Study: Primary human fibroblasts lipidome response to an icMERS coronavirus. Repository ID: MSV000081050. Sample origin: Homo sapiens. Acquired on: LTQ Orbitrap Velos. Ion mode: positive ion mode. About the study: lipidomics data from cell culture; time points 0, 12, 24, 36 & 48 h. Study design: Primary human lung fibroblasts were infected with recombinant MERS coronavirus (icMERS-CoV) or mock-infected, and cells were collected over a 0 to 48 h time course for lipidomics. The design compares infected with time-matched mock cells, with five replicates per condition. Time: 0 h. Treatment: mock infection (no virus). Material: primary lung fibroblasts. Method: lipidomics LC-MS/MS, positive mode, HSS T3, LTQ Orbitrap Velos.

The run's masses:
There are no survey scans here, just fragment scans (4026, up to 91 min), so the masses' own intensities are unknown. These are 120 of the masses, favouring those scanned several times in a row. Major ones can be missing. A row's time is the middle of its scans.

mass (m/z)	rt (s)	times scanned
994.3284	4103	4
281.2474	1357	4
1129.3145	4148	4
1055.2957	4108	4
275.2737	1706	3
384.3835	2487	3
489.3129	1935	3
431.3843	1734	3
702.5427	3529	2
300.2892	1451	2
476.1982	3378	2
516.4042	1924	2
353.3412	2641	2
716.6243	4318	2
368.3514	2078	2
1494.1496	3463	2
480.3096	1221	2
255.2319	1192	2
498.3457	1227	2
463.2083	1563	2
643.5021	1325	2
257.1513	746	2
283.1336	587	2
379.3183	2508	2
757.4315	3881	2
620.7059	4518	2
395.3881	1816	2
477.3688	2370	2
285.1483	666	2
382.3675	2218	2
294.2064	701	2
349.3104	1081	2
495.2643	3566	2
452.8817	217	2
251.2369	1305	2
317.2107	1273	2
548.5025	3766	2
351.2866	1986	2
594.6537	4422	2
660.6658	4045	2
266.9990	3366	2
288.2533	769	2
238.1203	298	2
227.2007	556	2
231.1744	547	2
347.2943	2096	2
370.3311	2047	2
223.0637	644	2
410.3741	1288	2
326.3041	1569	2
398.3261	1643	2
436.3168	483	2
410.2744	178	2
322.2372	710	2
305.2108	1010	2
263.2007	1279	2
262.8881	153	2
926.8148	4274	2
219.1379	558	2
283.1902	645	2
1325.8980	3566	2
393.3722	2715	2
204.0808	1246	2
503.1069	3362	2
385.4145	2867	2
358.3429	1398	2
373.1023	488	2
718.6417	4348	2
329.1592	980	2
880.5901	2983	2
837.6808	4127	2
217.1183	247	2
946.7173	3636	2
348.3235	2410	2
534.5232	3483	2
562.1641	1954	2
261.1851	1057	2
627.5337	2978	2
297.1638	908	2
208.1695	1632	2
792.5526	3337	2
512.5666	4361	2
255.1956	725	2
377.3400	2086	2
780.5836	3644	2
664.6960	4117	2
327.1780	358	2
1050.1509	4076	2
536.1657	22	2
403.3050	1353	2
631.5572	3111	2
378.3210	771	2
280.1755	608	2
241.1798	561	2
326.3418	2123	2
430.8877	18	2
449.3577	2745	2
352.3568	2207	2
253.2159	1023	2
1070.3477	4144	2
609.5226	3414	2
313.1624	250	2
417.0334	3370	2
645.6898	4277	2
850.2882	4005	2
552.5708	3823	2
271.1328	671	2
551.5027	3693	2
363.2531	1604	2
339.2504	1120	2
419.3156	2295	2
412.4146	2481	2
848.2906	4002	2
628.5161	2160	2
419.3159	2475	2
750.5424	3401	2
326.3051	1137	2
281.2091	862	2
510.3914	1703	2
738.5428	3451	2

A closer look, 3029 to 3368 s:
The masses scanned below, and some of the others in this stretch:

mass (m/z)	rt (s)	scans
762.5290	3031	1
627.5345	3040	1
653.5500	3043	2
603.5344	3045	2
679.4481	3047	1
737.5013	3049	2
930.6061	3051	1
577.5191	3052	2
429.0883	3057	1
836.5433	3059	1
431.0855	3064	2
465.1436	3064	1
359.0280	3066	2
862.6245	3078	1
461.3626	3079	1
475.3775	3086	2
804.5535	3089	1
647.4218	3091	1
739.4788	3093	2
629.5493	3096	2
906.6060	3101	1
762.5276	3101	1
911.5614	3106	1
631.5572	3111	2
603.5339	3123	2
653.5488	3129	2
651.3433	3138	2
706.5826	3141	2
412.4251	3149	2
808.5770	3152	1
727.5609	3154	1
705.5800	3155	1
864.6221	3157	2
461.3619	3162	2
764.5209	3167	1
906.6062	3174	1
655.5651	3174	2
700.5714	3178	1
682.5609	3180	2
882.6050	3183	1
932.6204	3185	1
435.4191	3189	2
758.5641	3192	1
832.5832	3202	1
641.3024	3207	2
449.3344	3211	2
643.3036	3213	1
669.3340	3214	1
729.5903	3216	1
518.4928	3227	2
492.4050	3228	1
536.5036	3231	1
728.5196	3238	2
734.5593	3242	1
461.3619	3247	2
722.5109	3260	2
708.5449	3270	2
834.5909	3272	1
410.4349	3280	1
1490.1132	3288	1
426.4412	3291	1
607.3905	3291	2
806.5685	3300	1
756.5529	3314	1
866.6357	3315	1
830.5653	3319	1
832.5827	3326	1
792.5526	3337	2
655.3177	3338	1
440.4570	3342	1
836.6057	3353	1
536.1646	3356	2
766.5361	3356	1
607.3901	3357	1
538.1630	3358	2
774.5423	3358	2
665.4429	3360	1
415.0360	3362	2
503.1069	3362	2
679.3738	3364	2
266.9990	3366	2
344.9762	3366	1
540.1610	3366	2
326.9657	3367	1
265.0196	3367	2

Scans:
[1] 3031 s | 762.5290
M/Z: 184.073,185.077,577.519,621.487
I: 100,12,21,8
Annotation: Likely formula C40H76NO10P ([M+H]+, ion C40H77NO10P+).
Peaks:
  m/z 184.073 C5H15NO4P+
  m/z 577.519 C37H69O4+

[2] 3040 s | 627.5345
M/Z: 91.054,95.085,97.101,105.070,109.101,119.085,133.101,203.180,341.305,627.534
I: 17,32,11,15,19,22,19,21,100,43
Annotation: Ion formula probably C41H71O4+.
Peaks:
  m/z 91.054 C7H7+
  m/z 95.085 C7H11+
  m/z 97.101 C7H13+
  m/z 105.070 C8H9+
  m/z 109.101 C8H13+
  m/z 119.085 C9H11+
  m/z 133.101 C10H13+
  m/z 203.180 C15H23+
  m/z 341.305 C21H41O3+
  m/z 627.534 C41H71O4+ precursor

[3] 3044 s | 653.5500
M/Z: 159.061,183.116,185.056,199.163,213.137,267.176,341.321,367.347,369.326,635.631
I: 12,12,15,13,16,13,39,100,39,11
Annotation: Composition C43H73O4+; not identified further. This scan alone may not settle the call. Some main peaks are unassigned, so the spectrum may be mixed.

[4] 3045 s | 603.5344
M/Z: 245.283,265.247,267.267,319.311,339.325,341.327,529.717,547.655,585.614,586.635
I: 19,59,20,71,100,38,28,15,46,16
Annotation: Ion formula probably C39H71O4+.

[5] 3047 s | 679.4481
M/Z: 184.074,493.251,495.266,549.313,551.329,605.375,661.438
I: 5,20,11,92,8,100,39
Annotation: Tentative formulas, best first: C42H64O5P+ 0.52; C32H63N4O11+ 0.15. Top candidate: [M+H]+ of C42H63O5P. Assuming C42H64O5P+: assigned product ions: 661.438 C42H62O4P+, 605.375 C38H54O4P+, 551.329 C34H48O4P+, 549.313 C34H46O4P+, 495.266 C30H40O4P+, 493.251 C30H38O4P+. Losses from the precursor: H2O to 661.438.

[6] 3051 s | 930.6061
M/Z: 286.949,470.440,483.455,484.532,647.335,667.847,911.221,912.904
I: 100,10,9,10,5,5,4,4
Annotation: Ion formula probably C49H89NO13P+. This scan alone may not settle the call.

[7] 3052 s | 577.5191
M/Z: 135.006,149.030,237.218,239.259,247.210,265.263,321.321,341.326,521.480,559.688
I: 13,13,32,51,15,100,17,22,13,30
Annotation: Composition C37H69O4+; not identified further. This scan alone may not settle the call.

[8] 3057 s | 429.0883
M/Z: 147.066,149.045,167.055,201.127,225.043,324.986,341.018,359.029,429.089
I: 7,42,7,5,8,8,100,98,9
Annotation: Reads as siloxane background ion.

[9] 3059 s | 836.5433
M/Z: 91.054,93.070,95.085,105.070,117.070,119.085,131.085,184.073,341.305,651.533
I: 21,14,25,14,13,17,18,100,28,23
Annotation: Lipid PS 40:6 (C46H78NO10P, [M+H]+); chains and positions are not fixed.
Peaks:
  m/z 91.054 C7H7+
  m/z 93.070 C7H9+
  m/z 95.085 C7H11+
  m/z 105.070 C8H9+
  m/z 117.070 C9H9+
  m/z 119.085 C9H11+
  m/z 131.085 C10H11+
  m/z 184.073 C5H15NO4P+
  m/z 341.305 C21H41O3+

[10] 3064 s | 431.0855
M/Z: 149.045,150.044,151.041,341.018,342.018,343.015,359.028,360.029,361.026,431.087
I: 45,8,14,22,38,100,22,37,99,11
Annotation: Reads as metal adduct ion.

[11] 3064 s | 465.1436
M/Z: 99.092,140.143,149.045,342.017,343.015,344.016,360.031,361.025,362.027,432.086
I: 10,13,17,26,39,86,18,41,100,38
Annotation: By mass alone: 140.143 C9H18N+, 99.092 C5H11N2+.

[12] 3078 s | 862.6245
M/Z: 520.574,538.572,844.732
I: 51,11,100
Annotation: Composition C46H88NO13+; not identified further. This scan alone may not settle the call. Some main peaks are unassigned, so the spectrum may be mixed.

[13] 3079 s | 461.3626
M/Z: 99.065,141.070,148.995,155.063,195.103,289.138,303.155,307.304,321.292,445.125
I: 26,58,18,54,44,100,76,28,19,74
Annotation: Ion formula probably C29H49O4+. This scan alone may not settle the call. Some main peaks are unassigned, so the spectrum may be mixed.

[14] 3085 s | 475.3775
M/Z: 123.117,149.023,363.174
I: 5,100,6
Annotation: Likely formula C30H50O4 ([M+H]+, ion C30H51O4+).
Peaks:
  m/z 123.117 C9H15+
  m/z 149.023 C8H5O3+

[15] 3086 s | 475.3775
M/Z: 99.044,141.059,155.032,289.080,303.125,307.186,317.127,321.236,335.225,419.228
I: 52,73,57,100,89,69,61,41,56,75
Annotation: Composition C30H51O4+; not identified further. This scan alone may not settle the call. Some main peaks are unassigned, so the spectrum may be mixed.

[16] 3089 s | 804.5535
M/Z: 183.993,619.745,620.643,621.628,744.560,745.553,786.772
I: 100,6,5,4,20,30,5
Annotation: Ion formula probably C46H79NO8P+.

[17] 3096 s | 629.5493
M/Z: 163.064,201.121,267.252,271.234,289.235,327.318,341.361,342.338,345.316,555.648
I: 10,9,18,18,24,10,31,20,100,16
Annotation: Ion formula probably C41H73O4+.

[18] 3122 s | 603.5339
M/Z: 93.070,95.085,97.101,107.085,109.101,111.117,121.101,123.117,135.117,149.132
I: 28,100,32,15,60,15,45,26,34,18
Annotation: Likely formula C39H72O5 ([M+H-H2O]+, ion C39H71O4+).
Peaks:
  m/z 93.070 C7H9+
  m/z 95.085 C7H11+
  m/z 97.101 C7H13+
  m/z 107.085 C8H11+
  m/z 109.101 C8H13+
  m/z 111.117 C8H15+
  m/z 121.101 C9H13+
  m/z 123.117 C9H15+
  m/z 135.117 C10H15+
  m/z 149.132 C11H17+

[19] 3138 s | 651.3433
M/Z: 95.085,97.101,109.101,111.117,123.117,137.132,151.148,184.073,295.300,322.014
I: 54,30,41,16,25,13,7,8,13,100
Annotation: By mass alone: 151.148 C11H19+, 137.132 C10H17+, 123.117 C9H15+, 111.117 C8H15+, 109.101 C8H13+, 97.101 C7H13+, 95.085 C7H11+.

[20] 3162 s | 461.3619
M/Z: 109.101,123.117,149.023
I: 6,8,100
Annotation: Likely formula C29H48O4 ([M+H]+, ion C29H49O4+).
Peaks:
  m/z 109.101 C8H13+
  m/z 123.117 C9H15+
  m/z 149.023 C8H5O3+
Structure candidates for C29H48O4 [M+H]+, most likely first:
  0.25 1-O-decyl 2-O-undecyl benzene-1,2-dicarboxylate, CCCCCCCCCCCOC(=O)c1ccccc1C(=O)OCCCCCCCCCC
  0.04 CCCCCCCCCCCCCCOC(=O)c1ccccc1C(=O)OC(C(C)C)C(C)C
  0.03 2-O-heptan-2-yl 1-O-tetradecyl benzene-1,2-dicarboxylate, CCCCCCCCCCCCCCOC(=O)c1ccccc1C(=O)OC(C)CCCCC
  0.03 1-O-decyl 2-O-(9-methyldecyl) benzene-1,2-dicarboxylate, CCCCCCCCCCOC(=O)c1ccccc1C(=O)OCCCCCCCCC(C)C
  0.65 something else

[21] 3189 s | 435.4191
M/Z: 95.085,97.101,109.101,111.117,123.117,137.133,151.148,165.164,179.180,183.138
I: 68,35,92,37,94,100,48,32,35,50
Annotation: Composition C29H55O2+; not identified further.
Peaks:
  m/z 95.085 C7H11+
  m/z 97.101 C7H13+
  m/z 109.101 C8H13+
  m/z 111.117 C8H15+
  m/z 123.117 C9H15+
  m/z 137.133 C10H17+
  m/z 151.148 C11H19+
  m/z 165.164 C12H21+
  m/z 179.180 C13H23+
  m/z 183.138 C11H19O2+

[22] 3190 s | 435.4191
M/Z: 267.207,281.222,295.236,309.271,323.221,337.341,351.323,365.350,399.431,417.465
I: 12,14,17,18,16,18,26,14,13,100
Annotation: Composition C29H55O2+; not identified further. This scan alone may not settle the call. Some main peaks are unassigned, so the spectrum may be mixed.

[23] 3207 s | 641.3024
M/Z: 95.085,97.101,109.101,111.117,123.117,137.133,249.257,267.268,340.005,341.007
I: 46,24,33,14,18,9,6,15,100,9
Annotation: By mass alone: 137.133 C10H17+, 123.117 C9H15+, 111.117 C8H15+, 109.101 C8H13+, 97.101 C7H13+, 95.085 C7H11+.

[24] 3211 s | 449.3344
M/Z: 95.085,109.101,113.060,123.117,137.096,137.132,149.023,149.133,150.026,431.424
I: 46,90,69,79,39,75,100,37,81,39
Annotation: By mass alone: 149.133 C11H17+, 137.132 C10H17+, 137.096 C9H13O+, 123.117 C9H15+, 113.060 C6H9O2+, 109.101 C8H13+, 95.085 C7H11+.

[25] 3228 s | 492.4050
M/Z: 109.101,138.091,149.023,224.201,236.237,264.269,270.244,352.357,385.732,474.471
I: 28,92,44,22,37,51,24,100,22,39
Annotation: Ion formula probably C30H54NO4+.
Peaks:
  m/z 109.101 C8H13+
  m/z 149.023 C8H5O3+
  m/z 224.201 C14H26NO+
  m/z 236.237 C16H30N+
  m/z 264.269 C18H34N+
  m/z 352.357 C23H46NO+

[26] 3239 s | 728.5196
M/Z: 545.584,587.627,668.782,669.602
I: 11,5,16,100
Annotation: Composition C38H76NNaO8P+; not identified further. This scan alone may not settle the call. Some main peaks are unassigned, so the spectrum may be mixed.

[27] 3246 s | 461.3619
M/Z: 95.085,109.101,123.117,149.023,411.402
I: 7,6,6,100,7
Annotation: Likely formula C29H48O4 ([M+H]+, ion C29H49O4+).
Peaks:
  m/z 95.085 C7H11+
  m/z 109.101 C8H13+
  m/z 123.117 C9H15+
  m/z 149.023 C8H5O3+
Structure candidates for C29H48O4 [M+H]+, most likely first:
  0.19 1-O-decyl 2-O-undecyl benzene-1,2-dicarboxylate, CCCCCCCCCCCOC(=O)c1ccccc1C(=O)OCCCCCCCCCC
  0.07 2-henicosoxycarbonylbenzoic acid, CCCCCCCCCCCCCCCCCCCCCOC(=O)c1ccccc1C(=O)O
  0.03 1-O-decyl 2-O-(9-methyldecyl) benzene-1,2-dicarboxylate, CCCCCCCCCCOC(=O)c1ccccc1C(=O)OCCCCCCCCC(C)C
  0.71 something else

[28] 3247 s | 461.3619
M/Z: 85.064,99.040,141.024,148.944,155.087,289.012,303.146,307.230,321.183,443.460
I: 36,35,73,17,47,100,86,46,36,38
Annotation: Composition C29H49O4+; not identified further. This scan alone may not settle the call. Some main peaks are unassigned, so the spectrum may be mixed.

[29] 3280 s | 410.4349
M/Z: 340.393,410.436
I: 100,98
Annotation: Ion formula probably C27H56NO+.
Peaks:
  m/z 340.393 C23H50N+
  m/z 410.436 C27H56NO+ precursor

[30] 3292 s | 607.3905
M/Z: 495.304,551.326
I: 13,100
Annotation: Likely formula C38H55O4P ([M+H]+, ion C38H56O4P+). This scan alone may not settle the call.
Peaks:
  m/z 551.326 C34H48O4P+
Structure candidates for C38H55O4P [M+H]+, most likely first:
  0.13 CC(C)(C)c1ccc(OP(=O)(Oc2ccc(C(C)(C)C)cc2C(C)(C)C)Oc2ccc(C(C)(C)C)cc2C(C)(C)C)cc1 (in silico)
  0.03 (2-tert-butylphenyl) bis(2,4-ditert-butylphenyl) phosphate, CC(C)(C)c1ccc(OP(=O)(Oc2ccccc2C(C)(C)C)Oc2ccc(C(C)(C)C)cc2C(C)(C)C)c(C(C)(C)C)c1
  0.84 something else

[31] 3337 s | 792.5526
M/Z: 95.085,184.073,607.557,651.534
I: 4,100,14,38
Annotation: Ion formula probably C45H79NO8P+. Class: Glycerophospholipids.
Peaks:
  m/z 95.085 C7H11+
  m/z 184.073 C5H15NO4P+
  m/z 651.534 C43H71O4+

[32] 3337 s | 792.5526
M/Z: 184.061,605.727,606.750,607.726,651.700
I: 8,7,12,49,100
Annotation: Ion formula probably C45H79NO8P+. Some main peaks are unassigned, so the spectrum may be mixed.

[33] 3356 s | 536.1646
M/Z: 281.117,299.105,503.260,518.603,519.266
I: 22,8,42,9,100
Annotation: Reads as siloxane background ion. This scan alone may not settle the call.

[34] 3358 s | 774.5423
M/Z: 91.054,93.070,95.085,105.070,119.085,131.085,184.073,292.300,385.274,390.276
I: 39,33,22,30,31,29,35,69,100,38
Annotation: Composition C45H77NO7P+; not identified further.
Peaks:
  m/z 91.054 C7H7+
  m/z 93.070 C7H9+
  m/z 95.085 C7H11+
  m/z 105.070 C8H9+
  m/z 119.085 C9H11+
  m/z 131.085 C10H11+
  m/z 184.073 C5H15NO4P+
  m/z 292.300 C20H38N+
  m/z 385.274 C25H37O3+
  m/z 390.276 C20H41NO4P+

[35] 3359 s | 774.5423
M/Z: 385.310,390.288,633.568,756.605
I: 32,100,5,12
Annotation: Composition C45H77NO7P+; not identified further. Class: Glycerophospholipids. This scan alone may not settle the call.
Peaks:
  m/z 385.310 C26H41O2+

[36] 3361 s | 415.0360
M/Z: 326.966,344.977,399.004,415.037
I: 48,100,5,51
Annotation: Reads as inorganic or metal-containing ion.

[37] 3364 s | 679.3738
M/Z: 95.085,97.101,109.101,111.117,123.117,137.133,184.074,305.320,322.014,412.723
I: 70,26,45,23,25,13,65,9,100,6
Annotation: By mass alone: 137.133 C10H17+, 123.117 C9H15+, 111.117 C8H15+, 109.101 C8H13+, 97.101 C7H13+, 95.085 C7H11+.

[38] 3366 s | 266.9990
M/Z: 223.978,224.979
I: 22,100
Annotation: Reads as inorganic or metal-containing ion.

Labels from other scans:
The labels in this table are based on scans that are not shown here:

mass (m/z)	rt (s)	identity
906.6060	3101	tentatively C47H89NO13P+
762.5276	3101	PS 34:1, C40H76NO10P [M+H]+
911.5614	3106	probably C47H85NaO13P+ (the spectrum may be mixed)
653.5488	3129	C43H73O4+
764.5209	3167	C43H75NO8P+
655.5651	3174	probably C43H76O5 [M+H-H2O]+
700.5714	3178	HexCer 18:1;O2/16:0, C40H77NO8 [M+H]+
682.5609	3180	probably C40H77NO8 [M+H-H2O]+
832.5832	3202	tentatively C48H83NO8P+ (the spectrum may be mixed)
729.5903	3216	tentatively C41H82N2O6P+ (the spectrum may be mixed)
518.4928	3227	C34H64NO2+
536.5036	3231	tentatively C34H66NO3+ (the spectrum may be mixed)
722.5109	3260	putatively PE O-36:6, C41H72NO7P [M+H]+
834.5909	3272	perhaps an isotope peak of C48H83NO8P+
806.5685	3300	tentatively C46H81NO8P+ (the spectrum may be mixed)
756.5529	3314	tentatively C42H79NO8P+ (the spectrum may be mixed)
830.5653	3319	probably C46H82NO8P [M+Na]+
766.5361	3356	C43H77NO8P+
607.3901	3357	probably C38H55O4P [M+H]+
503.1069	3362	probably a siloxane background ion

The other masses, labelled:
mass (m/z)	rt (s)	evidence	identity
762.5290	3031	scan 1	probably C40H76NO10P [M+H]+
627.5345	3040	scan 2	tentatively C41H71O4+
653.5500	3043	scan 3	probably C43H73O4+ (the spectrum may be mixed)
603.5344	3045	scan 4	tentatively C39H71O4+
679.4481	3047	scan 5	unknown
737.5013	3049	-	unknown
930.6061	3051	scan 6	tentatively C49H89NO13P+
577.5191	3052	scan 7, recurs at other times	probably C37H69O4+ (perhaps background, or a peak's tail)
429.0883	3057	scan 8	probably a siloxane background ion
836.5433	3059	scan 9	PS 40:6, C46H78NO10P [M+H]+
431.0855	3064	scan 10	probably a metal adduct ion
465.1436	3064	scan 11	unknown
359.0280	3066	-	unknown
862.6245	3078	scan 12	probably C46H88NO13+ (the spectrum may be mixed)
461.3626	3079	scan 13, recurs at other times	tentatively C29H49O4+ (the spectrum may be mixed) (perhaps background, or a peak's tail)
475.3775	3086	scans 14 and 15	probably C30H50O4 [M+H]+
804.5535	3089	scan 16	tentatively C46H79NO8P+
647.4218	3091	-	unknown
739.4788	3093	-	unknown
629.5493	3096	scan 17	tentatively C41H73O4+
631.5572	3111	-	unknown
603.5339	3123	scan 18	probably C39H72O5 [M+H-H2O]+
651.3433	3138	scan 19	unknown
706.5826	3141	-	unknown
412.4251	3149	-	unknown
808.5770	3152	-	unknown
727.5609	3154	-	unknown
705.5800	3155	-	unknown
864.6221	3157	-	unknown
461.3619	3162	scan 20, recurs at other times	probably C29H48O4 [M+H]+ (perhaps background, or a peak's tail)
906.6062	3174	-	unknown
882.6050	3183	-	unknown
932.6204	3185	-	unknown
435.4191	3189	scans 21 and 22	C29H55O2+
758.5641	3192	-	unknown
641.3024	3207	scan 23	unknown
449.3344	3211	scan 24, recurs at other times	unknown (perhaps background, or a peak's tail)
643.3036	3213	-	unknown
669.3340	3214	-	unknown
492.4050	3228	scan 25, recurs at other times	tentatively C30H54NO4+ (perhaps background, or a peak's tail)
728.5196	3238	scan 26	probably C38H76NNaO8P+ (the spectrum may be mixed)
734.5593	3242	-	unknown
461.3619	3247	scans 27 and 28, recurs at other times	probably C29H48O4 [M+H]+ (perhaps background, or a peak's tail)
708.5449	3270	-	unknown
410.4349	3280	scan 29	tentatively C27H56NO+
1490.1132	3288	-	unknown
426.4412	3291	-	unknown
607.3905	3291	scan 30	probably C38H55O4P [M+H]+
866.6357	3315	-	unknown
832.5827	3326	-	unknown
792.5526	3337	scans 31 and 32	tentatively C45H79NO8P+
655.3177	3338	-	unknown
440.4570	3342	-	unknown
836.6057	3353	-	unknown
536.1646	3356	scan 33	probably a siloxane background ion
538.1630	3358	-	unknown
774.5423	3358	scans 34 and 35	C45H77NO7P+
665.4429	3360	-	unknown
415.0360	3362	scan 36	probably an inorganic or metal-containing ion
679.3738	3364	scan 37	unknown
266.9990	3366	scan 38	probably an inorganic or metal-containing ion
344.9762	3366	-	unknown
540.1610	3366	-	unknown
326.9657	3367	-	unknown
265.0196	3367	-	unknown